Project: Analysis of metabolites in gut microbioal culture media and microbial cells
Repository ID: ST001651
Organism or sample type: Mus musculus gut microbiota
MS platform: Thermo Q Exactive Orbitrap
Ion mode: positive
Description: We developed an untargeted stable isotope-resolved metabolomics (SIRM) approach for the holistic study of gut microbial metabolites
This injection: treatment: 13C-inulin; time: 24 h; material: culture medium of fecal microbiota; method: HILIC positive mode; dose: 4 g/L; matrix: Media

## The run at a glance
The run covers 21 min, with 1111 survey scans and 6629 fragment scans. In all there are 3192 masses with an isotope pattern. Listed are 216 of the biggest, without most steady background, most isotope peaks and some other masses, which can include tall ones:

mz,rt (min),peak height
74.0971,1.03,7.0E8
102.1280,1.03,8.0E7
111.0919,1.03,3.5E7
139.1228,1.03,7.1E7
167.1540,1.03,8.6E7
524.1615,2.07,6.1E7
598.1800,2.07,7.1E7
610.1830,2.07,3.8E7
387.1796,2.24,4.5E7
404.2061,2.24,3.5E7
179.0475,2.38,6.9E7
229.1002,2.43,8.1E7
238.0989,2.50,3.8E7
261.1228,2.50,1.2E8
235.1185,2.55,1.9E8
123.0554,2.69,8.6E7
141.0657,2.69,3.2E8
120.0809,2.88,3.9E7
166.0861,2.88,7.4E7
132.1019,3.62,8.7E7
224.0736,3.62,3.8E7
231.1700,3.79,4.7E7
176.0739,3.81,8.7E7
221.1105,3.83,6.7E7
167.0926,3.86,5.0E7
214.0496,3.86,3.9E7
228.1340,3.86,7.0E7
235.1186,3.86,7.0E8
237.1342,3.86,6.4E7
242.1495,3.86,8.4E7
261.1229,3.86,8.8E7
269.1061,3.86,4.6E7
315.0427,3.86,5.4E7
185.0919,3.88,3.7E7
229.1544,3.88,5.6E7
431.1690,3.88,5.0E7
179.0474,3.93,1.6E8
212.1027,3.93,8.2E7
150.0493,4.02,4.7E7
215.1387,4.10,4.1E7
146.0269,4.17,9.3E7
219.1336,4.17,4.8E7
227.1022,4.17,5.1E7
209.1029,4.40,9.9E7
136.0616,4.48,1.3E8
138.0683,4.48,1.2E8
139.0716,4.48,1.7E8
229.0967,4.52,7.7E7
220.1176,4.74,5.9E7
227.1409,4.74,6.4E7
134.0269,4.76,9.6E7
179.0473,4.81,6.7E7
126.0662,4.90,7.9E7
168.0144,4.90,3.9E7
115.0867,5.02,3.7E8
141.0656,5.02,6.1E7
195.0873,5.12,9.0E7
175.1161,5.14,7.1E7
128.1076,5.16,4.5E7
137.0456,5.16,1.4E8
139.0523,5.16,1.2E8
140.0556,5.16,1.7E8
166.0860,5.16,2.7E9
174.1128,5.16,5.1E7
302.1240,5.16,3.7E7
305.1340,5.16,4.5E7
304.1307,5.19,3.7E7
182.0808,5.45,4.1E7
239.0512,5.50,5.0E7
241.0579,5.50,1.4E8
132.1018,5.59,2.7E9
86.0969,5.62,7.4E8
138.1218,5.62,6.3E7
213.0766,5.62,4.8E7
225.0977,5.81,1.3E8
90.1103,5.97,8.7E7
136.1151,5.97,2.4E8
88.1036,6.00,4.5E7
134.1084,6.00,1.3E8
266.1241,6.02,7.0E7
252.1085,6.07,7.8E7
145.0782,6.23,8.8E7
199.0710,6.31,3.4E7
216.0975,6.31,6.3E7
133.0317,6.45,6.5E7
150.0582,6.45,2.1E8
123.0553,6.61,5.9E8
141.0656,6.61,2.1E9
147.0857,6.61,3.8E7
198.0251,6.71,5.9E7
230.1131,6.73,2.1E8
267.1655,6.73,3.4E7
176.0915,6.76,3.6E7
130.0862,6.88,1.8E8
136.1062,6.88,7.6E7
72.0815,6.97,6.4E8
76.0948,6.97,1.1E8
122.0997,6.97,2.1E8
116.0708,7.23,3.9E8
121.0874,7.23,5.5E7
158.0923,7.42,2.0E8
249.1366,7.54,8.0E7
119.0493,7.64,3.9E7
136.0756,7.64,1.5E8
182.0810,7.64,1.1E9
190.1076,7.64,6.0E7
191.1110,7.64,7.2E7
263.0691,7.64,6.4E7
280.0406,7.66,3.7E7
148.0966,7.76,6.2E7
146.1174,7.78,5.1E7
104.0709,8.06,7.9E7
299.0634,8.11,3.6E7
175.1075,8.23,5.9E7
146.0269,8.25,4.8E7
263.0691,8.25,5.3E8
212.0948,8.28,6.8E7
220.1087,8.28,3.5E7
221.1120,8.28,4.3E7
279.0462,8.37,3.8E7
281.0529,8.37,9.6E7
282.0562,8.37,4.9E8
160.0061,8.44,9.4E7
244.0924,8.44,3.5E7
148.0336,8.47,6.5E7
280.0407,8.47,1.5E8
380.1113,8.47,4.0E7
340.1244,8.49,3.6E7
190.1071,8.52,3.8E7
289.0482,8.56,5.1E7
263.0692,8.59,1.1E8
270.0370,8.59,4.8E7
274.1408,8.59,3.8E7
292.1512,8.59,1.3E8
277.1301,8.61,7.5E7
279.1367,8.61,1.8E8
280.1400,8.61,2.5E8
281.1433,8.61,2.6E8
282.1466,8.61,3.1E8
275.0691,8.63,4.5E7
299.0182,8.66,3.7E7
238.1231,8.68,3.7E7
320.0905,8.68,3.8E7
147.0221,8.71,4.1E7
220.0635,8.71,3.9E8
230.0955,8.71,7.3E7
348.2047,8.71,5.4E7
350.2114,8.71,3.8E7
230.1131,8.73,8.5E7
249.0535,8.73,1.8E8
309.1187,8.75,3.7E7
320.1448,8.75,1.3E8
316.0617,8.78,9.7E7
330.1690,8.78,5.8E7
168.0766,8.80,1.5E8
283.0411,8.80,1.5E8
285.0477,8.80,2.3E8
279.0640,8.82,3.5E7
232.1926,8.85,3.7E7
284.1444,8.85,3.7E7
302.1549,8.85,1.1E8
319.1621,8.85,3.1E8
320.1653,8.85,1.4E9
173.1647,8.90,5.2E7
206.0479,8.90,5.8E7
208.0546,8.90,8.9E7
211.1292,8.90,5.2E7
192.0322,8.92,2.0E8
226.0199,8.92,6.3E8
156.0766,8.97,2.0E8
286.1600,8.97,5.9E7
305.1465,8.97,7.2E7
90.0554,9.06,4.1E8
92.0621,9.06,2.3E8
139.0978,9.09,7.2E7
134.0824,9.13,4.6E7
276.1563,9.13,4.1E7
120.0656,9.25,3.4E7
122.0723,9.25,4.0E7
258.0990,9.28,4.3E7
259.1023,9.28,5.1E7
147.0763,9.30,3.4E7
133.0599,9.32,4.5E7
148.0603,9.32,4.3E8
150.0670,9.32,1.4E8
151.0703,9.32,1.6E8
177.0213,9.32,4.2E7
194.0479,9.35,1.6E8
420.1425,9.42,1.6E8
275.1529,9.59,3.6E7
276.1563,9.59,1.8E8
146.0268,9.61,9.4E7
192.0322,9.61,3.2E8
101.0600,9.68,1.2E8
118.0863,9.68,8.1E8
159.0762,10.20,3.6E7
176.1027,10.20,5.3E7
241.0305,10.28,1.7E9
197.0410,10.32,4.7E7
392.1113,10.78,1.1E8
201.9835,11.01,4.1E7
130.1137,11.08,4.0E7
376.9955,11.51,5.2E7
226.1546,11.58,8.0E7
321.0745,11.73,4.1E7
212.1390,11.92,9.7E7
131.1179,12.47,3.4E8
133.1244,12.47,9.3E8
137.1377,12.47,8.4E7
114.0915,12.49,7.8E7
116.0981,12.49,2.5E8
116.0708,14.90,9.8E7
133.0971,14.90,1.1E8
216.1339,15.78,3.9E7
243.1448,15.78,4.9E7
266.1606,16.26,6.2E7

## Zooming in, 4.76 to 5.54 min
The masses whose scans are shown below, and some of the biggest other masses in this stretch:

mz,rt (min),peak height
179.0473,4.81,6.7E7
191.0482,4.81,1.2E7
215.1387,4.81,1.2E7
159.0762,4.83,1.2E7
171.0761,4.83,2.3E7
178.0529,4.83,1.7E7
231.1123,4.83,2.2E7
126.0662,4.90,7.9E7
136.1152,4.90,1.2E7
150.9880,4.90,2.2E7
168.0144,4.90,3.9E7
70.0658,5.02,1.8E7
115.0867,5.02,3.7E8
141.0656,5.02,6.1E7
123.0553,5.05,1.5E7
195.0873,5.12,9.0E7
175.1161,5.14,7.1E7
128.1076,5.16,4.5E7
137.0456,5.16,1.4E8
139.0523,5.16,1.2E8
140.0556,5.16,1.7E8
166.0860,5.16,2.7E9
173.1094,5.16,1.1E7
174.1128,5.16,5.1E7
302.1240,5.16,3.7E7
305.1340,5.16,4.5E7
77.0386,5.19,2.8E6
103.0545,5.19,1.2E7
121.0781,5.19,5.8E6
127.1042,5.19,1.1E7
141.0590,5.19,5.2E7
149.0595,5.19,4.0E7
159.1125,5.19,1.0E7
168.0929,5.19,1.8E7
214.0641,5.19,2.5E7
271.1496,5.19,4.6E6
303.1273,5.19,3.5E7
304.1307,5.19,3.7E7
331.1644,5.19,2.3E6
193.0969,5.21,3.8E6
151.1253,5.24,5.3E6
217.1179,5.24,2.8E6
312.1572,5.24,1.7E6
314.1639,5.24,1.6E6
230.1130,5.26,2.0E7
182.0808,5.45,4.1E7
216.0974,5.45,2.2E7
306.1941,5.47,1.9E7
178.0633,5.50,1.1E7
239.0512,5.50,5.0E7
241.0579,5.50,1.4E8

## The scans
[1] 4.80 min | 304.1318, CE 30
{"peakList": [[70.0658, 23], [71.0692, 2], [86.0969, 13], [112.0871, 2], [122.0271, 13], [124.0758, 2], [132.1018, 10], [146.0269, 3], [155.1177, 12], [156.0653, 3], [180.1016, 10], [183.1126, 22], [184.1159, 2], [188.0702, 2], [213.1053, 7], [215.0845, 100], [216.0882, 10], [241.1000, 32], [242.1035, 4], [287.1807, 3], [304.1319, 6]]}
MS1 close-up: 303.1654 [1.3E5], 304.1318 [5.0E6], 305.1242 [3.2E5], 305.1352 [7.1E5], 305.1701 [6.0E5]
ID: Likely formula C12H21N3O4S ([M+H]+, ion C12H22N3O4S+). (p = 0.80). Likely class: Carboxylic acids and derivatives.
Structure candidates for C12H21N3O4S [M+H]+, most likely first:
  CC(C)CC1NC(=O)C(CSCC(N)C(=O)O)NC1=O (in silico) (0.11)
  something else (0.89)

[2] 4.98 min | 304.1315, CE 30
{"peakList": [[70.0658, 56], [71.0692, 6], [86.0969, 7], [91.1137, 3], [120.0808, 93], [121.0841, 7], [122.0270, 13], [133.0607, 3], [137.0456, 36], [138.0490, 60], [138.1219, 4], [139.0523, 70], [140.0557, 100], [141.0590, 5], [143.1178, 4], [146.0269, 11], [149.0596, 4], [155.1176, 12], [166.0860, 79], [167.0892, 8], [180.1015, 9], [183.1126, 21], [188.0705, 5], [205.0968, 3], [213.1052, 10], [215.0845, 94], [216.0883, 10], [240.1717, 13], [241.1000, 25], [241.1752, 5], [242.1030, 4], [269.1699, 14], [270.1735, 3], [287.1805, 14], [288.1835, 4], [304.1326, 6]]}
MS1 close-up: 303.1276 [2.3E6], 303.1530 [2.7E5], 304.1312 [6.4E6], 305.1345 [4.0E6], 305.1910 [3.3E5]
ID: Low-mass fragments fit 120.0808 C8H10N+, 86.0969 C5H12N+, 70.0658 C4H8N+.

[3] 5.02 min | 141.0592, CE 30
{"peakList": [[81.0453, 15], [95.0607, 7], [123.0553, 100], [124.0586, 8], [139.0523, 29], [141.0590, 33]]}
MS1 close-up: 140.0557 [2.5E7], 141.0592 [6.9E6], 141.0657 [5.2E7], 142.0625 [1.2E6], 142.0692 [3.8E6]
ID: Unassigned. The spectrum may be mixed.

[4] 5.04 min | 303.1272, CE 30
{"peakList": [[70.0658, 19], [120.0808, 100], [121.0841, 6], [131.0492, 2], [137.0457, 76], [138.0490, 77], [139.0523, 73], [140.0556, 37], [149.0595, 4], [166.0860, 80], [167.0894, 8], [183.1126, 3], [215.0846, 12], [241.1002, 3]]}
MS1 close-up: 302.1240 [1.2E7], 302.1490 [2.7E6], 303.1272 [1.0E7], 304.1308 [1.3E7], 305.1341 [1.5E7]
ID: Low-mass fragments fit 137.0457 C5H5N4O+, 120.0808 C8H10N+, 70.0658 C4H8N+.

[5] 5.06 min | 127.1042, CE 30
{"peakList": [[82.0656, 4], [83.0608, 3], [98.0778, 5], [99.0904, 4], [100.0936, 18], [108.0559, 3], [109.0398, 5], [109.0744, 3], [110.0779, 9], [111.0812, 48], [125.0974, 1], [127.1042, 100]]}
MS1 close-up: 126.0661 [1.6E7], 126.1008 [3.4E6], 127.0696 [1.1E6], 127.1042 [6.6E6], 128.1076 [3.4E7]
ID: Neutral losses: NH3 to 110.0779, HCN to 100.0936.

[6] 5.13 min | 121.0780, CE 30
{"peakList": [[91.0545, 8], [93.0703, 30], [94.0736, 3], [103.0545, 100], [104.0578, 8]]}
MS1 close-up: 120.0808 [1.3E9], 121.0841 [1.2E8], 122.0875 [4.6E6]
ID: Low-mass fragments fit 93.0703 C7H9+, 91.0545 C7H7+. The spectrum may be mixed.

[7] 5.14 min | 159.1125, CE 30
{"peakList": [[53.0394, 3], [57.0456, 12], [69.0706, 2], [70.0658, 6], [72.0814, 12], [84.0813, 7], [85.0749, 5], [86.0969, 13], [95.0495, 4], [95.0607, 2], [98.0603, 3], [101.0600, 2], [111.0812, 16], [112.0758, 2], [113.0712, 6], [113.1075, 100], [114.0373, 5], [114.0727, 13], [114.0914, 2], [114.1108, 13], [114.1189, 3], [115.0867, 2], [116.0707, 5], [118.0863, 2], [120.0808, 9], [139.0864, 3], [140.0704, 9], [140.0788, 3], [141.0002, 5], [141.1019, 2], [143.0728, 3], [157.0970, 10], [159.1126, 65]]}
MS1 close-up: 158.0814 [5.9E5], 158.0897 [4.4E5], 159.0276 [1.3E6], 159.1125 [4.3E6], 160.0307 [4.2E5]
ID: Likely formula C7H14N2O2 ([M+H]+, ion C7H15N2O2+). (p = 0.89). Likely class: Carboxylic acids and derivatives.
Structure candidates for C7H14N2O2 [M+H]+, most likely first:
  diazocane-3-carboxylic acid, O=C(O)C1CCCCCNN1 (0.10)
  something else (0.90)

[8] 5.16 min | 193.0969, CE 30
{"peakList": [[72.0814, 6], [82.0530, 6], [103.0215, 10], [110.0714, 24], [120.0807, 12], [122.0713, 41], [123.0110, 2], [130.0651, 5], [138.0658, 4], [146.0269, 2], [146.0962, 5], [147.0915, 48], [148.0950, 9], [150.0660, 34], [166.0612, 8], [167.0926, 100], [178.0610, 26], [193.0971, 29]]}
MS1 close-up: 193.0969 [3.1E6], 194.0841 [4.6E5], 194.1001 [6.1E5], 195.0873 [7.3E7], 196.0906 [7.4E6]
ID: Best ion formula, uncertain: C10H13N2O2+. This scan alone may not settle the call.

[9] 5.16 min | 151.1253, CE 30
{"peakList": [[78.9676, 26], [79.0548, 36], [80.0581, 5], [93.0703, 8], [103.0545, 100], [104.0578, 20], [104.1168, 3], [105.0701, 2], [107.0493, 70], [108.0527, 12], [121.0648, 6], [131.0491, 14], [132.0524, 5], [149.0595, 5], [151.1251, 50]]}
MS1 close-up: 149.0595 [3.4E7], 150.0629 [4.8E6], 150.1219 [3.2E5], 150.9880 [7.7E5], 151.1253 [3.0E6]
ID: Low-mass fragments fit 93.0703 C7H9+, 79.0548 C6H7+.

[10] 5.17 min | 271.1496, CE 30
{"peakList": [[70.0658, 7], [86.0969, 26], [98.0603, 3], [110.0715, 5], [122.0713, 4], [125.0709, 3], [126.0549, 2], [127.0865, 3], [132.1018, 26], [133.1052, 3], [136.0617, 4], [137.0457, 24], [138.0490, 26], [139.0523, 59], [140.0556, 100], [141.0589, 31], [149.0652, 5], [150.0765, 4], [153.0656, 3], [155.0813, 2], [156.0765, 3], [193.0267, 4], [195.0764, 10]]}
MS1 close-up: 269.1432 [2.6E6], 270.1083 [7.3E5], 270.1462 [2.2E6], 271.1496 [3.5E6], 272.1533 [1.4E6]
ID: Low-mass fragments fit 137.0457 C5H5N4O+, 132.1018 C6H14NO2+, 86.0969 C5H12N+, 70.0658 C4H8N+.

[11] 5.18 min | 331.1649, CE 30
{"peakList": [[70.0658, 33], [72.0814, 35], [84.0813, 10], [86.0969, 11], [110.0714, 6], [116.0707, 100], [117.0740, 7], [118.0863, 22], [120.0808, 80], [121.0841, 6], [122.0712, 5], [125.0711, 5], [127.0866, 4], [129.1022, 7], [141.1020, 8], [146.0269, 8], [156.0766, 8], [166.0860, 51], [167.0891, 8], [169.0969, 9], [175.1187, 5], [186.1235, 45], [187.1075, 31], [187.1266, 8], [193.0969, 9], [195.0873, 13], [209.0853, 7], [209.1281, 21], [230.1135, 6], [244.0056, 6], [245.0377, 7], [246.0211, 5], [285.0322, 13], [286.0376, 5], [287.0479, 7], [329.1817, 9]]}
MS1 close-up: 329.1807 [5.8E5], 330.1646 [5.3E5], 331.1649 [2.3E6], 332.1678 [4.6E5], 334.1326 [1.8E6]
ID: Best ion formula, uncertain: C18H23N2O4+. (p = 0.71)

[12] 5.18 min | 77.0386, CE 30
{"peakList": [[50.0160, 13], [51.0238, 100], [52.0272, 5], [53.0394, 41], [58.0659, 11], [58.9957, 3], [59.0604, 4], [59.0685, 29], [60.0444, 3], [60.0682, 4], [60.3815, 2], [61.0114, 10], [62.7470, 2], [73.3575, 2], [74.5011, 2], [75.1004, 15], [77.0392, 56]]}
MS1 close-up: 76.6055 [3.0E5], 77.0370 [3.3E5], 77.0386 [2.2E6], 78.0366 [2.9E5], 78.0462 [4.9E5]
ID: Best ion formula, uncertain: C6H5+. This spectrum alone may not be enough to confirm it. (p = 0.76).
Structure candidates for C6H6O [M+H-H2O]+, most likely first:
  Phenol, Oc1ccccc1 (0.42)
  something else (0.58)

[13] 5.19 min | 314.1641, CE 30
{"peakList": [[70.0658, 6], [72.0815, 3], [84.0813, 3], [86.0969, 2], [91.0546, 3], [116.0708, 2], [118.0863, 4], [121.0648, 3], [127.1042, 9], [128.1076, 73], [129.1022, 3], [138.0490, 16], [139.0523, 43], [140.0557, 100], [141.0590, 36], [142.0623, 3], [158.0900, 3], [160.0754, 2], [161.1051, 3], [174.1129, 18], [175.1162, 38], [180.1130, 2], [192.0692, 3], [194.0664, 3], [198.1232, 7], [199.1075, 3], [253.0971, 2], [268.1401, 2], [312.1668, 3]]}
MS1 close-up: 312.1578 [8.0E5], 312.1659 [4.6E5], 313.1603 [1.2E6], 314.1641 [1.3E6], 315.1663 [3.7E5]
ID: Low-mass fragments fit 128.1076 C7H14NO+, 70.0658 C4H8N+.

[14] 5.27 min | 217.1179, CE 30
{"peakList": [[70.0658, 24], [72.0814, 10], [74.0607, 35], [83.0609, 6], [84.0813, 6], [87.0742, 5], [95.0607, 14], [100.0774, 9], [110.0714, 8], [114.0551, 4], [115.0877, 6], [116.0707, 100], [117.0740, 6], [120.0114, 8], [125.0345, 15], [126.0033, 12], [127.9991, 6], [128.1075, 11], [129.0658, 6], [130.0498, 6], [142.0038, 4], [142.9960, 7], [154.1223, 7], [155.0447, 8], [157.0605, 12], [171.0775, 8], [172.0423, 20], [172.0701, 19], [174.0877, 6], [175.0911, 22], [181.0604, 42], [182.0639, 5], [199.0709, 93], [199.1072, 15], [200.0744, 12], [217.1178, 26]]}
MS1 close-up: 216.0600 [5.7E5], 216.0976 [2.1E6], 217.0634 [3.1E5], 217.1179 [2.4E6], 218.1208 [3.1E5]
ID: Likely formula C9H16N2O4 ([M+H]+, ion C9H17N2O4+).

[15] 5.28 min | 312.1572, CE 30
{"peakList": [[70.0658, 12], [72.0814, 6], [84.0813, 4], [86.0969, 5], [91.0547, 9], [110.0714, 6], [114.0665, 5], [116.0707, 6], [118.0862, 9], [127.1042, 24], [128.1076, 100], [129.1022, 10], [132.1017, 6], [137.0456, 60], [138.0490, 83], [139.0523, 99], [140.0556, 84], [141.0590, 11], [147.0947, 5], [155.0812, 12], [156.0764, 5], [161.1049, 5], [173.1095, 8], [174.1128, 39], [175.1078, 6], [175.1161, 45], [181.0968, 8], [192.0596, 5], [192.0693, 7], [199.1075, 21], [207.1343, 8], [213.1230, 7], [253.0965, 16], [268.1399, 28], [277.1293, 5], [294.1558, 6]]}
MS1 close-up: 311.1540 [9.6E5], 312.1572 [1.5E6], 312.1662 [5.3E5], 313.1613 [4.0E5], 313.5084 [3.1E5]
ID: Low-mass fragments fit 174.1128 C8H16NO3+, 137.0456 C5H5N4O+, 129.1022 C6H13N2O+, 128.1076 C7H14NO+, 70.0658 C4H8N+.

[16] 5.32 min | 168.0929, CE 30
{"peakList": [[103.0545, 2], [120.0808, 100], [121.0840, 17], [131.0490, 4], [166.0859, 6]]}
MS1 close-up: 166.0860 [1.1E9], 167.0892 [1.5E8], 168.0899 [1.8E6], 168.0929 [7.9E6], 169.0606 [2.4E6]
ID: [M+H]+ of C9H11NO2, probably Phenylalanine, NC(Cc1ccccc1)C(=O)O. The selected precursor is its M+2 isotope peak. (p = 0.70)

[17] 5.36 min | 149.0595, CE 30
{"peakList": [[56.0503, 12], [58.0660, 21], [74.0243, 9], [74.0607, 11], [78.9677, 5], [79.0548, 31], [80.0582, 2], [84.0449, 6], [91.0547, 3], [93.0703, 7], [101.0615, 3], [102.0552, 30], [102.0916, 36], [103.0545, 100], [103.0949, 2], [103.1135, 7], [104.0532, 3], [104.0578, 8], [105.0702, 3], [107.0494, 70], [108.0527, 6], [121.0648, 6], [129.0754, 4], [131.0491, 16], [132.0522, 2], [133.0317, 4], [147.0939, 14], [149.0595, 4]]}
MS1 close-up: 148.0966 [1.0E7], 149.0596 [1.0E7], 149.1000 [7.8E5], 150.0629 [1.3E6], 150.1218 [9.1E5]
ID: Likely formula C9H8O2 ([M+H]+, ion C9H9O2+). (p = 0.94)

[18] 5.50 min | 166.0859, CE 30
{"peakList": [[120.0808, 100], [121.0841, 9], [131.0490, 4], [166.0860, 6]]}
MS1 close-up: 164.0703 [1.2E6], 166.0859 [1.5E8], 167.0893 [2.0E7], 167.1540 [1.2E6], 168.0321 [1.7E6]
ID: [M+H]+ of Phenylalanine (C9H11NO2); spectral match. NC(Cc1ccccc1)C(=O)O

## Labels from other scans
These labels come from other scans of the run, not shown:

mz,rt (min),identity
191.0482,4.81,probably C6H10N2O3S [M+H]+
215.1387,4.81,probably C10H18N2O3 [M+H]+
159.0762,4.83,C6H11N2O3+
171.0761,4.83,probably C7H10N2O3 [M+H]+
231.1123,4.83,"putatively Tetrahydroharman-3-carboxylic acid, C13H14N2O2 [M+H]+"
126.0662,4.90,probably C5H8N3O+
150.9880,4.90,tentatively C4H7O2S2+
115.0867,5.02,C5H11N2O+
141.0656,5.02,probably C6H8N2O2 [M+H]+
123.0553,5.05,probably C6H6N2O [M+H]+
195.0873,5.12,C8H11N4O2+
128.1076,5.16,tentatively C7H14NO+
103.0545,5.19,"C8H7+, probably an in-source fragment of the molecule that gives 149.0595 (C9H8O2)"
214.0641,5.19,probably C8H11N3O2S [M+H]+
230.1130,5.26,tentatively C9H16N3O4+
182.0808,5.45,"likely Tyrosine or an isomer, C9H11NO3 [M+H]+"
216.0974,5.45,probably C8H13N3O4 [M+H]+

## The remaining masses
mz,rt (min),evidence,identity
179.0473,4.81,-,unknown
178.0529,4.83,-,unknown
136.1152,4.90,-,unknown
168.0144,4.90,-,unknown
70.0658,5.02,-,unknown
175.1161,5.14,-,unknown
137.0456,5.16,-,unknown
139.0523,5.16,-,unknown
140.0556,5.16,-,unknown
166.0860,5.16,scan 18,"putatively Phenylalanine, C9H11NO2 [M+H]+"
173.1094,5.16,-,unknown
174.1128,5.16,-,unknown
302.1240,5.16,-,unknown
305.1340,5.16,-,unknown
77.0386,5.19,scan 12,tentatively C6H5+
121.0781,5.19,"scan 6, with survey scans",probably an isotope peak of 120.0808
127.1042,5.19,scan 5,unknown
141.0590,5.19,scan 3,unknown
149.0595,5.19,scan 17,probably C9H8O2 [M+H]+
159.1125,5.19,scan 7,probably C7H14N2O2 [M+H]+
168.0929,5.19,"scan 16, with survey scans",probably an isotope peak of 166.0860
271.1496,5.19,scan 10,unknown
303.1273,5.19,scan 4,unknown
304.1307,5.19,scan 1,probably C12H21N3O4S [M+H]+
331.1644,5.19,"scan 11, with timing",probably [2M+H]+ of the molecule that gives 166.0860 (putatively Phenylalanine)
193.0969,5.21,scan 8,tentatively C10H13N2O2+
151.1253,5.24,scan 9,unknown
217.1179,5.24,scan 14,probably C9H16N2O4 [M+H]+
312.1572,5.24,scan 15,unknown
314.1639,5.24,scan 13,unknown
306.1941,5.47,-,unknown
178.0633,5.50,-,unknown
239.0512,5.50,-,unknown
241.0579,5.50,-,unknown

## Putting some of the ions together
- At 5.16 min, 2 masses probably come from one molecule, putatively Phenylalanine (C9H11NO2): 166.0860 [M+H]+ and 331.1644 [2M+H]+.
- At 5.19 min, 2 masses probably come from one molecule, C9H8O2: 149.0595 [M+H]+ and 103.0545 fragment.